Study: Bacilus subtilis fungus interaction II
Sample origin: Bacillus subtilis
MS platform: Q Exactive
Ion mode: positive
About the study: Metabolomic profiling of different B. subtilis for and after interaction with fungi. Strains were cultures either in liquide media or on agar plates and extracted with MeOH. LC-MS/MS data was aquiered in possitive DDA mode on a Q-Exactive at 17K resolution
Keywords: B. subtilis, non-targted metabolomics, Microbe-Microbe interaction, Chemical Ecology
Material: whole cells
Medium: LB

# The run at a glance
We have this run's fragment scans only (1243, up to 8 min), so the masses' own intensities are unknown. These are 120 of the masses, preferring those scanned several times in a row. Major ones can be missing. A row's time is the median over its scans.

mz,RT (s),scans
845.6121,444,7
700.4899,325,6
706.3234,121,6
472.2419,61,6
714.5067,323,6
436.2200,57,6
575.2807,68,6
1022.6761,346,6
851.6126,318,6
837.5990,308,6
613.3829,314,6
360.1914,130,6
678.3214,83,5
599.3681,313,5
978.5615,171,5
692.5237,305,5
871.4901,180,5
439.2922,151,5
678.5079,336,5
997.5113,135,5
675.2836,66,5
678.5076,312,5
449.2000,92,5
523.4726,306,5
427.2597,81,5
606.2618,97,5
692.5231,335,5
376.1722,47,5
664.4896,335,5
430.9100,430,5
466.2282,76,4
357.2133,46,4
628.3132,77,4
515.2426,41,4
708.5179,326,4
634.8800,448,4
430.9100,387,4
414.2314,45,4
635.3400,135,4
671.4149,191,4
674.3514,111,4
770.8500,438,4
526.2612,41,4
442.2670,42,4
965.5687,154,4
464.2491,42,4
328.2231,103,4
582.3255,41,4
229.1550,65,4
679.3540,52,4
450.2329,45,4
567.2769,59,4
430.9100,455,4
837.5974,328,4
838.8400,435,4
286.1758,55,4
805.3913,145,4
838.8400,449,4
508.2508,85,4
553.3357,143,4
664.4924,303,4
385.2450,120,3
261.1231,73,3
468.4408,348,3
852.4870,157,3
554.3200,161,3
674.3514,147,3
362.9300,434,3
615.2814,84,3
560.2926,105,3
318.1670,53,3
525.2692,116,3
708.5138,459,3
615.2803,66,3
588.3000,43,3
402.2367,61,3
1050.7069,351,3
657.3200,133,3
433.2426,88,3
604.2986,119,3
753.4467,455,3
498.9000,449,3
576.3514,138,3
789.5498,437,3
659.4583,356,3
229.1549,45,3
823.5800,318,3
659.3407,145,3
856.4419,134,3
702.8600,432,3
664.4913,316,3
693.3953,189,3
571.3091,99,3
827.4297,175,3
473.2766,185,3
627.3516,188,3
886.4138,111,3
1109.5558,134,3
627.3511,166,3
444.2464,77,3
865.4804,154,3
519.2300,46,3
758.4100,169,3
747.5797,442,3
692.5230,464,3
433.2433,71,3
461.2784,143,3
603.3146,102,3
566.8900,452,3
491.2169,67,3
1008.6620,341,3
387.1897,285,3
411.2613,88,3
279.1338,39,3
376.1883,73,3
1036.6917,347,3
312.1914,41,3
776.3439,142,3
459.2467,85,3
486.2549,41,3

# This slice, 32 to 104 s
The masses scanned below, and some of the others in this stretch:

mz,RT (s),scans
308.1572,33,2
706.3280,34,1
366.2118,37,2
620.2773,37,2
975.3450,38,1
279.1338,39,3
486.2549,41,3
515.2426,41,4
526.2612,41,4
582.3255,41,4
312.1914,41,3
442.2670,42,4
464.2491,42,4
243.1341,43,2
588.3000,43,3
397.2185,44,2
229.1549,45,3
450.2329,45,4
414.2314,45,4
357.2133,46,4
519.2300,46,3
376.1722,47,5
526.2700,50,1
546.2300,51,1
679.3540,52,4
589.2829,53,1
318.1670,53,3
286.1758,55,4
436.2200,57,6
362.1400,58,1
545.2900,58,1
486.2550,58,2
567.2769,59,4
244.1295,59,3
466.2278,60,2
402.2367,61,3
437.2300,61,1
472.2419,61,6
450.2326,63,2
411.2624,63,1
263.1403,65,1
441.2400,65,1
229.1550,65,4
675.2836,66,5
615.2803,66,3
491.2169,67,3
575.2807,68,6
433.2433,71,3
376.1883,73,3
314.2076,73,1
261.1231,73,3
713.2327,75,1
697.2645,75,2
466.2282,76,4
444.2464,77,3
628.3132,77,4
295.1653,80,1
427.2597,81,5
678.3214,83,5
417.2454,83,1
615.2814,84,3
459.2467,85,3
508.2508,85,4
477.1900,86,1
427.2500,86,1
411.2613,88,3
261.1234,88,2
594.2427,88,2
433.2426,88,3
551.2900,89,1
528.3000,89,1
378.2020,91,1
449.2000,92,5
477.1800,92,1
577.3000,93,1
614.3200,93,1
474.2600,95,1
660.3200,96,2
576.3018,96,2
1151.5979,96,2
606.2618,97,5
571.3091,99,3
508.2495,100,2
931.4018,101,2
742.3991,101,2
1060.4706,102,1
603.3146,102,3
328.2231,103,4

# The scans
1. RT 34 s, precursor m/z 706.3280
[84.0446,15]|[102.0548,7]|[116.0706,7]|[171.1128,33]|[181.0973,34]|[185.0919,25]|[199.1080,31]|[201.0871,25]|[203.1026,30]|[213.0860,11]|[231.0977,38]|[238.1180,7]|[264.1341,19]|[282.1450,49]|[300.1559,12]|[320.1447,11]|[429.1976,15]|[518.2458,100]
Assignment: C28H48N7O14+; most likely C28H47N7O14 as [M+H]+. No structure assigned.
Peak formulas, by exact mass:
m/z 84.0446 C4H6NO+
m/z 102.0548 C4H8NO2+
m/z 116.0706 C5H10NO2+
m/z 171.1128 C8H15N2O2+
m/z 181.0973 C9H13N2O2+
m/z 185.0919 C8H13N2O3+
m/z 199.1080 C9H15N2O3+
m/z 201.0871 C8H13N2O4+
m/z 203.1026 C8H15N2O4+
m/z 213.0860 C7H11N5O3+•
m/z 231.0977 C9H15N2O5+
m/z 264.1341 C13H18N3O3+
m/z 282.1450 C13H20N3O4+
m/z 300.1559 C13H22N3O5+

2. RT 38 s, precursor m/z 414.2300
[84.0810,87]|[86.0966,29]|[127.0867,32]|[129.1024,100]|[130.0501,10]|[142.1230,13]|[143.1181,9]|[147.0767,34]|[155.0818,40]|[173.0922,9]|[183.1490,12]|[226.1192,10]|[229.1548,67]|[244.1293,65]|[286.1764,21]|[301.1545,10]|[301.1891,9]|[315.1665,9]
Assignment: Small ions: 173.0922 C7H13N2O3+, 155.0818 C7H11N2O2+, 147.0767 C5H11N2O3+, 143.1181 C7H15N2O+, 142.1230 C8H16NO+, 130.0501 C5H8NO3+, 129.1024 C6H13N2O+, 127.0867 C6H11N2O+, 86.0966 C5H12N+, 84.0810 C5H10N+.

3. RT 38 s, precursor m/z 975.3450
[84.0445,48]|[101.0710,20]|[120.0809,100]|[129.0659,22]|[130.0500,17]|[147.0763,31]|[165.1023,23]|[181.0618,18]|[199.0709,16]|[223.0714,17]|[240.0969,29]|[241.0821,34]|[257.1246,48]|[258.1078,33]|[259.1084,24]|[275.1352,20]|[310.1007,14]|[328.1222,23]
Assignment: Small ions: 165.1023 C9H13N2O+, 147.0763 C5H11N2O3+, 130.0500 C5H8NO3+, 129.0659 C5H9N2O2+, 120.0809 C8H10N+, 101.0710 C4H9N2O+, 84.0445 C4H6NO+.

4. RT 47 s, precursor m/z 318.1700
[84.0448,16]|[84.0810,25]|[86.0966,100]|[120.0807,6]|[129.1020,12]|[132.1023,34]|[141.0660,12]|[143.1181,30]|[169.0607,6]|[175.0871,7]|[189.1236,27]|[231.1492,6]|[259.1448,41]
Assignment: Small ions: 143.1181 C7H15N2O+, 141.0660 C6H9N2O2+, 132.1023 C6H14NO2+, 120.0807 C8H10N+, 86.0966 C5H12N+, 84.0810 C5H10N+, 84.0448 C4H6NO+.

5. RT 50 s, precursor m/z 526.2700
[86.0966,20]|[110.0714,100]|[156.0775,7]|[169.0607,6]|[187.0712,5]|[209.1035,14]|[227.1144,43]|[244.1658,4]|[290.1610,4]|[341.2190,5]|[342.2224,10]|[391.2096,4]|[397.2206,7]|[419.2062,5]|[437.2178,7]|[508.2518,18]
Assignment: Small ions: 169.0607 C7H9N2O3+, 110.0714 C5H8N3+, 86.0966 C5H12N+.

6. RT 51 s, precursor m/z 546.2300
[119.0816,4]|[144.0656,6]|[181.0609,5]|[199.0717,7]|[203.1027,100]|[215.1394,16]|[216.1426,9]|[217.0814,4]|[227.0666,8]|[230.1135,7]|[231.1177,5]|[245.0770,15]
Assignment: Candidate ion formulas, none certain: C23H36N3O12+ 0.77. The first would be C23H35N3O12 as [M+H]+. Under C23H36N3O12+: peaks explained: 245.0770 C9H13N2O6+, 231.1177 C18H15+, 230.1135 C9H16N3O4+, 227.0666 C9H11N2O5+, 217.0814 C8H13N2O5+, 215.1394 C10H19N2O3+, 203.1027 C8H15N2O4+, 199.0717 C8H11N2O4+, 181.0609 C8H9N2O3+, 144.0656 C6H10NO3+, 119.0816 C4H11N2O2+.

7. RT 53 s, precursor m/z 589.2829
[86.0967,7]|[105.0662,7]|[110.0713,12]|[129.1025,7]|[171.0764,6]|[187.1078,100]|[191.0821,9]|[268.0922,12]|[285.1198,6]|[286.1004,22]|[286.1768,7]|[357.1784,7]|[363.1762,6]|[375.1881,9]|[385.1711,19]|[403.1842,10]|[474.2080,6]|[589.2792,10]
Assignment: C24H41N6O11+; most likely C24H40N6O11 as [M+H]+. No structure assigned. A better scan would help confirm this.
Peak formulas, by exact mass:
m/z 86.0967 C5H12N+
m/z 105.0662 C3H9N2O2+
m/z 110.0713 C5H8N3+
m/z 129.1025 C6H13N2O+
m/z 171.0764 C7H11N2O3+
m/z 187.1078 C8H15N2O3+
m/z 191.0821 C10H11N2O2+
m/z 285.1198 C11H17N4O5+
m/z 286.1004 C6H16N5O8+
m/z 286.1768 C13H24N3O4+
m/z 363.1762 C15H27N2O8+
m/z 375.1881 C15H27N4O7+
m/z 474.2080 C20H32N3O10+ (loss of C4H9N3O)
m/z 589.2792 C24H41N6O11+ precursor

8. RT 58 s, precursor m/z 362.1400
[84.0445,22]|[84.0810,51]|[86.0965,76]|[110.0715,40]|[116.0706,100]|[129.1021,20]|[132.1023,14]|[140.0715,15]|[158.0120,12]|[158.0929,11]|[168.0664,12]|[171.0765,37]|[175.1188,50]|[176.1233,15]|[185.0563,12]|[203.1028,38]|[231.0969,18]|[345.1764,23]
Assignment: Small ions: 171.0765 C7H11N2O3+, 168.0664 C8H10NO3+, 158.0929 C6H12N3O2+, 132.1023 C6H14NO2+, 129.1021 C6H13N2O+, 116.0706 C5H10NO2+, 110.0715 C5H8N3+, 86.0965 C5H12N+, 84.0810 C5H10N+, 84.0445 C4H6NO+.

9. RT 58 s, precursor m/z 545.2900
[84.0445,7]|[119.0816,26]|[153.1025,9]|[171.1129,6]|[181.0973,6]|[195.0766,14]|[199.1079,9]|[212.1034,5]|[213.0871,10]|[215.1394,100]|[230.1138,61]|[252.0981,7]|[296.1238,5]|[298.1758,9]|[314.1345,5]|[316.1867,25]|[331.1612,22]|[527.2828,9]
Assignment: Small ions: 171.1129 C8H15N2O2+, 153.1025 C8H13N2O+, 119.0816 C4H11N2O2+, 84.0445 C4H6NO+.

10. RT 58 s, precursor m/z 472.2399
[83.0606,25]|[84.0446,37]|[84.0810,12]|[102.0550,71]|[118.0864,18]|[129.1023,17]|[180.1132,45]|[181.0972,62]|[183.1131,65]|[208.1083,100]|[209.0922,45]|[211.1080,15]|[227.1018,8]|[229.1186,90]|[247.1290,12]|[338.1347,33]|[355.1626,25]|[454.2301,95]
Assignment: C20H34N5O8+; most likely C20H33N5O8 as [M+H]+. No structure assigned.
Peak formulas, by exact mass:
m/z 83.0606 C4H7N2+
m/z 84.0446 C4H6NO+
m/z 84.0810 C5H10N+
m/z 102.0550 C4H8NO2+
m/z 118.0864 C5H12NO2+
m/z 129.1023 C6H13N2O+
m/z 180.1132 C9H14N3O+
m/z 181.0972 C9H13N2O2+
m/z 183.1131 C9H15N2O2+
m/z 208.1083 C10H14N3O2+
m/z 209.0922 C10H13N2O3+
m/z 211.1080 C10H15N2O3+
m/z 229.1186 C10H17N2O4+
m/z 247.1290 C10H19N2O5+
m/z 338.1347 C15H20N3O6+ (loss of C5H14N2O2)
m/z 355.1626 C15H23N4O6+ (loss of C5H11NO2)
m/z 454.2301 C20H32N5O7+ (loss of H2O)
Possible structures for C20H33N5O8 [M+H]+ (probability):
0.13 CC(C)C(NC(=O)C(CCC(=O)O)NC(=O)C1CCCN1C(=O)C(N)CCC(N)=O)C(=O)O (in silico)
0.03 CC(C)C(NC(=O)C(CCC(=O)O)NC(=O)C(CCC(N)=O)NC(=O)C1CCCN1)C(=O)O (in silico)
0.84 none of these

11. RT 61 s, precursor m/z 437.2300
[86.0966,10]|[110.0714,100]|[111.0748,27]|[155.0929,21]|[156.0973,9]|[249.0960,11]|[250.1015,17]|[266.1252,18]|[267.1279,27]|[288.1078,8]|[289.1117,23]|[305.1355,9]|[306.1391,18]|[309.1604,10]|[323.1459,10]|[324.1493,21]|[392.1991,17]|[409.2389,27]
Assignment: Small ions: 155.0929 C6H11N4O+, 110.0714 C5H8N3+, 86.0966 C5H12N+.

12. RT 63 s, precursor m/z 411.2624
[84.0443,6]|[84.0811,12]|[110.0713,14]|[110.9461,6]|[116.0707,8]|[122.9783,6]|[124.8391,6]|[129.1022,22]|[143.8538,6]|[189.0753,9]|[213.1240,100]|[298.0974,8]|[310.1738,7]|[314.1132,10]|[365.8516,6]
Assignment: Tentative composition C20H35N4O5+.
Peak formulas, by exact mass:
m/z 84.0443 C4H6NO+
m/z 84.0811 C5H10N+
m/z 110.0713 C5H8N3+
m/z 116.0707 C5H10NO2+
m/z 129.1022 C6H13N2O+
m/z 189.0753 C8H13O5+
m/z 213.1240 C10H17N2O3+ (loss of C10H18N2O2)

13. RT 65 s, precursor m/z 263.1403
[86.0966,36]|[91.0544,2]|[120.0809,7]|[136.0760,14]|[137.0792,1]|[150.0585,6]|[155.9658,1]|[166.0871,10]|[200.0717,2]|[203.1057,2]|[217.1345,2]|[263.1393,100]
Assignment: C14H19N2O3+; most likely C14H18N2O3 as [M+H]+. No structure assigned.
Peak formulas, by exact mass:
m/z 86.0966 C5H12N+ (loss of C9H7NO3)
m/z 91.0544 C7H7+ (loss of C7H12N2O3)
m/z 120.0809 C8H10N+ (loss of C6H9NO3)
m/z 136.0760 C8H10NO+ (loss of C6H9NO2)
m/z 166.0871 C9H12NO2+ (loss of C5H7NO)
m/z 200.0717 C12H10NO2+
m/z 217.1345 C13H17N2O+ (loss of CH2O2)
m/z 263.1393 C14H19N2O3+ precursor

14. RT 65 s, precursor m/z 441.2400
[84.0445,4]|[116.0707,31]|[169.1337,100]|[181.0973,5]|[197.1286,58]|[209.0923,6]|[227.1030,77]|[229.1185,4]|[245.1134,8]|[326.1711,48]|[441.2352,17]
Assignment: Small ions: 169.1337 C9H17N2O+, 116.0707 C5H10NO2+.

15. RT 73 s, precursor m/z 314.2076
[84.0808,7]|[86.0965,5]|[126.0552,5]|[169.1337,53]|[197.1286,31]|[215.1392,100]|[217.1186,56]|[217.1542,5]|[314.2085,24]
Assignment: Tentatively Val-Pro-Val, CC(C)C(N)C(=O)N1CCCC1C(=O)NC(C(=O)O)C(C)C or a related isomer (C15H27N3O4, [M+H]+).
Peak formulas, by exact mass:
m/z 84.0808 C5H10N+
m/z 86.0965 C5H12N+
m/z 126.0552 C6H8NO2+ (loss of C9H20N2O2)
m/z 169.1337 C9H17N2O+ (loss of C6H11NO3)
m/z 197.1286 C10H17N2O2+ (loss of C5H11NO2)
m/z 215.1392 C10H19N2O3+ (loss of C5H9NO)
m/z 217.1186 C9H17N2O4+ (loss of C6H11N)
m/z 217.1542 C10H21N2O3+ (loss of C5H7NO)
m/z 314.2085 C15H28N3O4+ precursor

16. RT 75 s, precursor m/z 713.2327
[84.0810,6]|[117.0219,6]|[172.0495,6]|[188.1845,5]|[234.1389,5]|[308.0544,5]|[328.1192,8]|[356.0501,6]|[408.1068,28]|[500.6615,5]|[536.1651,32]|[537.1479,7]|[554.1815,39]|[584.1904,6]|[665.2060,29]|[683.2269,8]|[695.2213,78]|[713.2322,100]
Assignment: Neutral losses: H2O to 695.2213. Small ions: 84.0810 C5H10N+.

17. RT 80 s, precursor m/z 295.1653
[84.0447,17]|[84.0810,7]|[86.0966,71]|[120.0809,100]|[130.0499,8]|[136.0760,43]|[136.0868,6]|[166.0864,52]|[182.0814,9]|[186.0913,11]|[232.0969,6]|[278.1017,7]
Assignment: C15H23N2O4+; most likely C15H22N2O4 as [M+H]+. No structure assigned. Class: Carboxylic acids and derivatives.
Peak formulas, by exact mass:
m/z 84.0447 C4H6NO+
m/z 84.0810 C5H10N+
m/z 86.0966 C5H12N+
m/z 120.0809 C8H10N+ (loss of C7H13NO4)
m/z 130.0499 C5H8NO3+ (loss of C10H15NO)
m/z 136.0760 C8H10NO+ (loss of C7H13NO3)
m/z 166.0864 C9H12NO2+ (loss of C6H11NO2)
m/z 182.0814 C9H12NO3+ (loss of C6H11NO)
m/z 186.0913 C12H12NO+
m/z 232.0969 C13H14NO3+
Possible structures for C15H22N2O4 [M+H]+ (probability):
0.19 H-Leu-Tyr-OH, CC(C)CC(N)C(=O)NC(Cc1ccc(O)cc1)C(=O)O
0.06 Ile-Tyr, CCC(C)C(N)C(=O)NC(Cc1ccc(O)cc1)C(=O)O
0.75 none of these

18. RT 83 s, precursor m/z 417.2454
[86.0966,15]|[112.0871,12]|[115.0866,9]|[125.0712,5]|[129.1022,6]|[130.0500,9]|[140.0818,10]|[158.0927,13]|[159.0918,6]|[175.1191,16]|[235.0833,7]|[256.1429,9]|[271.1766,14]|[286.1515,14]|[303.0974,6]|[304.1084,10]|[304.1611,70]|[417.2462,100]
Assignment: Tentative composition C17H33N6O6+. The call may need more than this one scan.
Peak formulas, by exact mass:
m/z 86.0966 C5H12N+
m/z 112.0871 C5H10N3+
m/z 115.0866 C5H11N2O+
m/z 125.0712 C6H9N2O+
m/z 129.1022 C6H13N2O+
m/z 130.0500 C5H8NO3+
m/z 140.0818 C6H10N3O+
m/z 158.0927 C6H12N3O2+
m/z 159.0918 C10H11N2+
m/z 175.1191 C6H15N4O2+
m/z 256.1429 C12H20N2O4+•
m/z 271.1766 C12H23N4O3+ (loss of C5H10N2O3)
m/z 286.1515 C11H20N5O4+ (loss of C6H13NO2)
m/z 304.1611 C11H22N5O5+ (loss of C6H11NO)
m/z 417.2462 C17H33N6O6+ precursor

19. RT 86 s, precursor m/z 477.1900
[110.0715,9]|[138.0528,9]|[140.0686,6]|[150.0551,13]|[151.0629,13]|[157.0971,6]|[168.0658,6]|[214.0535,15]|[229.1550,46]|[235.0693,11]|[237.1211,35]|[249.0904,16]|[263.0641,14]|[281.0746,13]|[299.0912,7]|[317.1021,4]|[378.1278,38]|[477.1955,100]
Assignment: Small ions: 168.0658 C8H10NO3+, 157.0971 C7H13N2O2+, 110.0715 C5H8N3+.

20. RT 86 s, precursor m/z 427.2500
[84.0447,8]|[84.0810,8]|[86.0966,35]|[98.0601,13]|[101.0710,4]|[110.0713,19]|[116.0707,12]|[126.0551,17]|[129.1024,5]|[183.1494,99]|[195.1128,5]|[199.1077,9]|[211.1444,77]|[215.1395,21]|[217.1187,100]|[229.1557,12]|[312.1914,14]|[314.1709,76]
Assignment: Small ions: 129.1024 C6H13N2O+, 126.0551 C6H8NO2+, 116.0707 C5H10NO2+, 110.0713 C5H8N3+, 98.0601 C5H8NO+, 86.0966 C5H12N+, 84.0810 C5H10N+, 84.0447 C4H6NO+.

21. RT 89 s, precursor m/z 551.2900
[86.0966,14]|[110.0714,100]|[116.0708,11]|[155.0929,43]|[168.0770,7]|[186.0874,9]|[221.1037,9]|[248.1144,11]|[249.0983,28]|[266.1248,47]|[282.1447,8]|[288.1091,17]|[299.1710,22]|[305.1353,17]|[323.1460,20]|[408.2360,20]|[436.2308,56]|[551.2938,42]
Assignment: Small ions: 168.0770 C7H10N3O2+, 155.0929 C6H11N4O+, 116.0708 C5H10NO2+, 110.0714 C5H8N3+, 86.0966 C5H12N+.

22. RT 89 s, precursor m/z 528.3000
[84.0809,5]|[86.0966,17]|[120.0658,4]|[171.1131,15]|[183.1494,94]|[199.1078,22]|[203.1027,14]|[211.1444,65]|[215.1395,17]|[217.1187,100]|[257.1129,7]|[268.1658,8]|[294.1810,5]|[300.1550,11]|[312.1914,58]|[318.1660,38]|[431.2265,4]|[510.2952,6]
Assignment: Small ions: 171.1131 C8H15N2O2+, 86.0966 C5H12N+, 84.0809 C5H10N+.

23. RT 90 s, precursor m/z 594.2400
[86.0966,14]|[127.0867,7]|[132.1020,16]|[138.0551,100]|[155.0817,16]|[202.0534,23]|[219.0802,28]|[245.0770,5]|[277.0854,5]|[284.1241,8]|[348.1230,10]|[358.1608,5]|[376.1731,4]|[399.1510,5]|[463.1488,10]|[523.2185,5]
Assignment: Small ions: 155.0817 C7H11N2O2+, 138.0551 C7H8NO2+, 132.1020 C6H14NO2+, 127.0867 C6H11N2O+, 86.0966 C5H12N+.

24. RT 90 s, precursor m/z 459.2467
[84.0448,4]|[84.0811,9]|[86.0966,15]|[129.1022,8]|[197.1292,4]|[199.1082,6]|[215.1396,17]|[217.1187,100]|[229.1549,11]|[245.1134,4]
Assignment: Small ions: 129.1022 C6H13N2O+, 86.0966 C5H12N+, 84.0811 C5H10N+.

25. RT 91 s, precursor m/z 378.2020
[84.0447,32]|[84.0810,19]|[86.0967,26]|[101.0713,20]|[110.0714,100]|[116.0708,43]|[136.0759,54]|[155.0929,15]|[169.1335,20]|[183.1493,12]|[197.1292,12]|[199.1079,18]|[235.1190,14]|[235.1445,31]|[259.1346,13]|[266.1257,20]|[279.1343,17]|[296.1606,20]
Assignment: Tentatively Tyr-Val-Pro, CC(C)C(NC(=O)C(N)Cc1ccc(O)cc1)C(=O)N1CCCC1C(=O)O or a related isomer (C19H27N3O5, [M+H]+).
Peak formulas, by exact mass:
m/z 84.0447 C4H6NO+
m/z 84.0810 C5H10N+
m/z 86.0967 C5H12N+
m/z 101.0713 C4H9N2O+
m/z 110.0714 C5H8N3+
m/z 116.0708 C5H10NO2+
m/z 136.0759 C8H10NO+
m/z 169.1335 C9H17N2O+
m/z 183.1493 C10H19N2O+ (loss of C9H9NO4)
m/z 197.1292 C10H17N2O2+ (loss of C9H11NO3)
m/z 199.1079 C9H15N2O3+ (loss of C10H13NO2)
m/z 235.1445 C13H19N2O2+ (loss of C6H9NO3)
m/z 266.1257 C13H18N2O4+•
m/z 279.1343 C14H19N2O4+ (loss of C5H9NO)
m/z 296.1606 C14H22N3O4+ (loss of C5H6O)
Possible structures for C19H27N3O5 [M+H]+ (probability):
0.10 Tyr-Val-Pro, CC(C)C(NC(=O)C(N)Cc1ccc(O)cc1)C(=O)N1CCCC1C(=O)O
0.09 Val-Tyr-Pro, CC(C)C(N)C(=O)NC(Cc1ccc(O)cc1)C(=O)N1CCCC1C(=O)O
0.81 none of these

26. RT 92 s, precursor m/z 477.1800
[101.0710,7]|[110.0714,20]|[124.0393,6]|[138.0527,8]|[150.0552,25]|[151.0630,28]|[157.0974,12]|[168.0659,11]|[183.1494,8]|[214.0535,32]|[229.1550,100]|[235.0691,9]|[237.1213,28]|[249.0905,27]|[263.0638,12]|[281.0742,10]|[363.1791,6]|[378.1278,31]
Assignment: Small ions: 168.0659 C8H10NO3+, 157.0974 C7H13N2O2+, 124.0393 C6H6NO2+, 110.0714 C5H8N3+, 101.0710 C4H9N2O+.

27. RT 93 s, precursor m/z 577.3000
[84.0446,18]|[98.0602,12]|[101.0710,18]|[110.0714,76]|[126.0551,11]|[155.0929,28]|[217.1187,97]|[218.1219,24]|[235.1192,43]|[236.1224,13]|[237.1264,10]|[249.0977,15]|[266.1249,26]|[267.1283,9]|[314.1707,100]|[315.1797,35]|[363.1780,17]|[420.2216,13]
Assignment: Small ions: 155.0929 C6H11N4O+, 126.0551 C6H8NO2+, 110.0714 C5H8N3+, 101.0710 C4H9N2O+, 98.0602 C5H8NO+, 84.0446 C4H6NO+.

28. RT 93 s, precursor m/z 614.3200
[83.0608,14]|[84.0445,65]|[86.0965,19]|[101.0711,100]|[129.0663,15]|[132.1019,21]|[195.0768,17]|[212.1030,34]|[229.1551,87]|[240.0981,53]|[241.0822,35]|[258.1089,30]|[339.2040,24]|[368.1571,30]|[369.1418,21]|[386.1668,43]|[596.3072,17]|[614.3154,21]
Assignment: Small ions: 132.1019 C6H14NO2+, 129.0663 C5H9N2O2+, 101.0711 C4H9N2O+, 86.0965 C5H12N+, 84.0445 C4H6NO+, 83.0608 C4H7N2+. Candidate ion formulas, none certain: C31H44N5O8+ 0.16.

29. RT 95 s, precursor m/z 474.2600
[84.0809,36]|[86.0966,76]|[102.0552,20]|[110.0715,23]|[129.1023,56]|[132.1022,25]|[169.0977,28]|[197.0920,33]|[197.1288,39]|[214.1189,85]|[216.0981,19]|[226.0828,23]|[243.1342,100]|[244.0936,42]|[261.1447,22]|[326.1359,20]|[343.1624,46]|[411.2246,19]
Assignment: Tentative composition C25H36N3O6+. The call may need more than this one scan.
Peak formulas, by exact mass:
m/z 84.0809 C5H10N+
m/z 86.0966 C5H12N+
m/z 102.0552 C4H8NO2+
m/z 110.0715 C5H8N3+
m/z 129.1023 C6H13N2O+
m/z 132.1022 C6H14NO2+
m/z 169.0977 C8H13N2O2+
m/z 197.0920 C9H13N2O3+
m/z 197.1288 C10H17N2O2+
m/z 214.1189 C9H16N3O3+
m/z 216.0981 C8H14N3O4+
m/z 226.0828 C9H12N3O4+
m/z 243.1342 C11H19N2O4+
m/z 244.0936 C9H14N3O5+
m/z 261.1447 C11H21N2O5+
m/z 326.1359 C14H20N3O6+ (loss of C11H16)
Possible structures for C25H35N3O6 [M+H]+ (probability):
0.26 Di-dihydrocaffeoyl spermidine, O=C(CCc1ccc(O)c(O)c1)NCCCCNCCCNC(=O)CCc1ccc(O)c(O)c1
0.04 NCCCN(CCCCNC(=O)CCc1ccc(O)c(O)c1)C(=O)CCc1ccc(O)c(O)c1
0.04 NCCCCN(CCCNC(=O)CCc1ccc(O)c(O)c1)C(=O)CCc1ccc(O)c(O)c1
0.03 NCCCNCCCCN(C(=O)CCc1ccc(O)c(O)c1)C(=O)CCc1ccc(O)c(O)c1
0.63 none of these

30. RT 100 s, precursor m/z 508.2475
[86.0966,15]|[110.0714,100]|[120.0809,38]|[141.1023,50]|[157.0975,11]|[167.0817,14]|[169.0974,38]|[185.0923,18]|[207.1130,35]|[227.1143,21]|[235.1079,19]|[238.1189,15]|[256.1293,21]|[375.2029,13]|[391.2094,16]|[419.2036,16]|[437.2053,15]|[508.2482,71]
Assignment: Small ions: 169.0974 C8H13N2O2+, 167.0817 C8H11N2O2+, 157.0975 C7H13N2O2+, 141.1023 C7H13N2O+, 120.0809 C8H10N+, 110.0714 C5H8N3+, 86.0966 C5H12N+. Candidate ion formulas, none certain: C25H38N3O6S+ 0.23.

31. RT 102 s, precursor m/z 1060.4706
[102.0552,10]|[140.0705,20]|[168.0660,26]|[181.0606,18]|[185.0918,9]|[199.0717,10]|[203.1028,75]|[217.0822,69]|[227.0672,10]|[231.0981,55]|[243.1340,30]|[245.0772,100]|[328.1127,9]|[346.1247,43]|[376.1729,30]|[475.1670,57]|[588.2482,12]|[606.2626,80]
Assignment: Small ions: 168.0660 C8H10NO3+, 140.0705 C7H10NO2+, 102.0552 C4H8NO2+.

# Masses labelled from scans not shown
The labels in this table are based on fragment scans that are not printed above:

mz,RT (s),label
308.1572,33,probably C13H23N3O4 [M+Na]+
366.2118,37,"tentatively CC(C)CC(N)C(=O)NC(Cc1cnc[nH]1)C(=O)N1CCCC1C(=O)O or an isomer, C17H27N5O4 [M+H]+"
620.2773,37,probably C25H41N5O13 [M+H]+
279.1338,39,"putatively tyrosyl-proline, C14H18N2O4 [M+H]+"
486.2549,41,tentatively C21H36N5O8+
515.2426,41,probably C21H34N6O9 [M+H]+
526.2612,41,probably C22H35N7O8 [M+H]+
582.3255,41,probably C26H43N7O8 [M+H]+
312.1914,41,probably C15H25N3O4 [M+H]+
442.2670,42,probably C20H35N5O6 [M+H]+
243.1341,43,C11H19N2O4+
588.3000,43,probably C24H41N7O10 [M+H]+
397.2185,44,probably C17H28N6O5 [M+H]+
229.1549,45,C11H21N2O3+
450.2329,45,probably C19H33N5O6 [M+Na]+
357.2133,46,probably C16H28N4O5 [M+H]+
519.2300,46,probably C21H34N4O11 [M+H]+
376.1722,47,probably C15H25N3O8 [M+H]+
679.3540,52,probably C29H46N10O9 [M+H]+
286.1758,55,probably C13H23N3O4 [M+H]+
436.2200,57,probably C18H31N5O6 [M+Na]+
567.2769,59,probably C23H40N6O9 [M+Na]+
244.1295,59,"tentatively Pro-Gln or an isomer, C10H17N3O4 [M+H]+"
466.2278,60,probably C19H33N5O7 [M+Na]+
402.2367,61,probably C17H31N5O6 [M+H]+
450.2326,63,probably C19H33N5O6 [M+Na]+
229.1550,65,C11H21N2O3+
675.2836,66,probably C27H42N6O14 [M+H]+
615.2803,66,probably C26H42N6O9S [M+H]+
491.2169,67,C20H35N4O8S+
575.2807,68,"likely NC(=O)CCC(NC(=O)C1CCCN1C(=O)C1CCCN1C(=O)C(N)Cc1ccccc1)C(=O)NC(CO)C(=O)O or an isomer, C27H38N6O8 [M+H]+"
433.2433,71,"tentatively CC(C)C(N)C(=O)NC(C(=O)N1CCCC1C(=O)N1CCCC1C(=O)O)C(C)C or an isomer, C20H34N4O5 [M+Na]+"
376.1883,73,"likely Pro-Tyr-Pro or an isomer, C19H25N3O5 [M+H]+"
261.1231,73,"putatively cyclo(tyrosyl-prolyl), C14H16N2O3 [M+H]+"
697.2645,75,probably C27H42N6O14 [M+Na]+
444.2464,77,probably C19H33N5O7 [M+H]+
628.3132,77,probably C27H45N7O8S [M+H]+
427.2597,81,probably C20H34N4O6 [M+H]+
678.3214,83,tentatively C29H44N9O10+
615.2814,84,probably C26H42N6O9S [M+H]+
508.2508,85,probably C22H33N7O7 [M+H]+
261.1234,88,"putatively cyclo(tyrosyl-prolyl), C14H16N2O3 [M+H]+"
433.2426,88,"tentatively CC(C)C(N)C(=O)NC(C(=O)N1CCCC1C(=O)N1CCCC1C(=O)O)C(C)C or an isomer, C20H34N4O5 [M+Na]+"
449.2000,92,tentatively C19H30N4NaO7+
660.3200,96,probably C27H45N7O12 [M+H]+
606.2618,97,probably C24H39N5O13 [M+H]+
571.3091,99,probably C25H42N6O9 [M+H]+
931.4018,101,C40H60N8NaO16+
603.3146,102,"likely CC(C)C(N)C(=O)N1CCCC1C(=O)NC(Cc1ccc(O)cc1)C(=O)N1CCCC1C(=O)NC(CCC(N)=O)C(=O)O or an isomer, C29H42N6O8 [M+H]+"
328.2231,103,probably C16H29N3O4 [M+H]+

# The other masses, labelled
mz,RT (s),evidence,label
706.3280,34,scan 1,probably C28H47N7O14 [M+H]+
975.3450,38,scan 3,unknown
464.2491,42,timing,probably [M+Na]+ of the molecule that gives 442.2670 (C20H35N5O6)
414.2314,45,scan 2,unknown
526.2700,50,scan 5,unknown
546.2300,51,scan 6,unknown
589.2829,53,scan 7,probably C24H40N6O11 [M+H]+
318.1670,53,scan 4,unknown
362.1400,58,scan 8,unknown
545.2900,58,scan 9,unknown
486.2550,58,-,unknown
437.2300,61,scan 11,unknown
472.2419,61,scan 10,probably C20H33N5O8 [M+H]+
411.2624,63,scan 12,tentatively C20H35N4O5+
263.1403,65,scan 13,probably C14H18N2O3 [M+H]+
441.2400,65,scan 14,unknown
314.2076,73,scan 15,"tentatively Val-Pro-Val or an isomer, C15H27N3O4 [M+H]+"
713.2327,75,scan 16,unknown
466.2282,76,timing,probably [M+Na]+ of the molecule that gives 444.2464 (C19H33N5O7)
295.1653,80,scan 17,probably C15H22N2O4 [M+H]+
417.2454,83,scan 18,tentatively C17H33N6O6+
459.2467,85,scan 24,unknown
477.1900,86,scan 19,unknown
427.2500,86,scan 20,unknown
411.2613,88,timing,probably [M+H]+ of the molecule that gives 433.2426 (C20H34N4O5)
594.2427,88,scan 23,unknown
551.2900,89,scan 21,unknown
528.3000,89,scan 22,unknown
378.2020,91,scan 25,"tentatively Tyr-Val-Pro or an isomer, C19H27N3O5 [M+H]+"
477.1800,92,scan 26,unknown
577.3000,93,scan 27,unknown
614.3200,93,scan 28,unknown
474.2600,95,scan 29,tentatively C25H36N3O6+
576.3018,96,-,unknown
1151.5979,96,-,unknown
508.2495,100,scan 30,unknown
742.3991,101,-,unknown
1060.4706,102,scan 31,unknown

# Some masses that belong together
- At 42 s, 2 masses probably come from one molecule, C20H35N5O6: 442.2670 [M+H]+ and 464.2491 [M+Na]+.
- At 77 s, 2 masses probably come from one molecule, C19H33N5O7: 444.2464 [M+H]+ and 466.2282 [M+Na]+.
- At 88 s, 2 masses probably come from one molecule, tentatively CC(C)C(N)C(=O)NC(C(=O)N1CCCC1C(=O)N1CCCC1C(=O)O)C(C)C or an isomer (C20H34N4O5): 433.2426 [M+Na]+ and 411.2613 [M+H]+.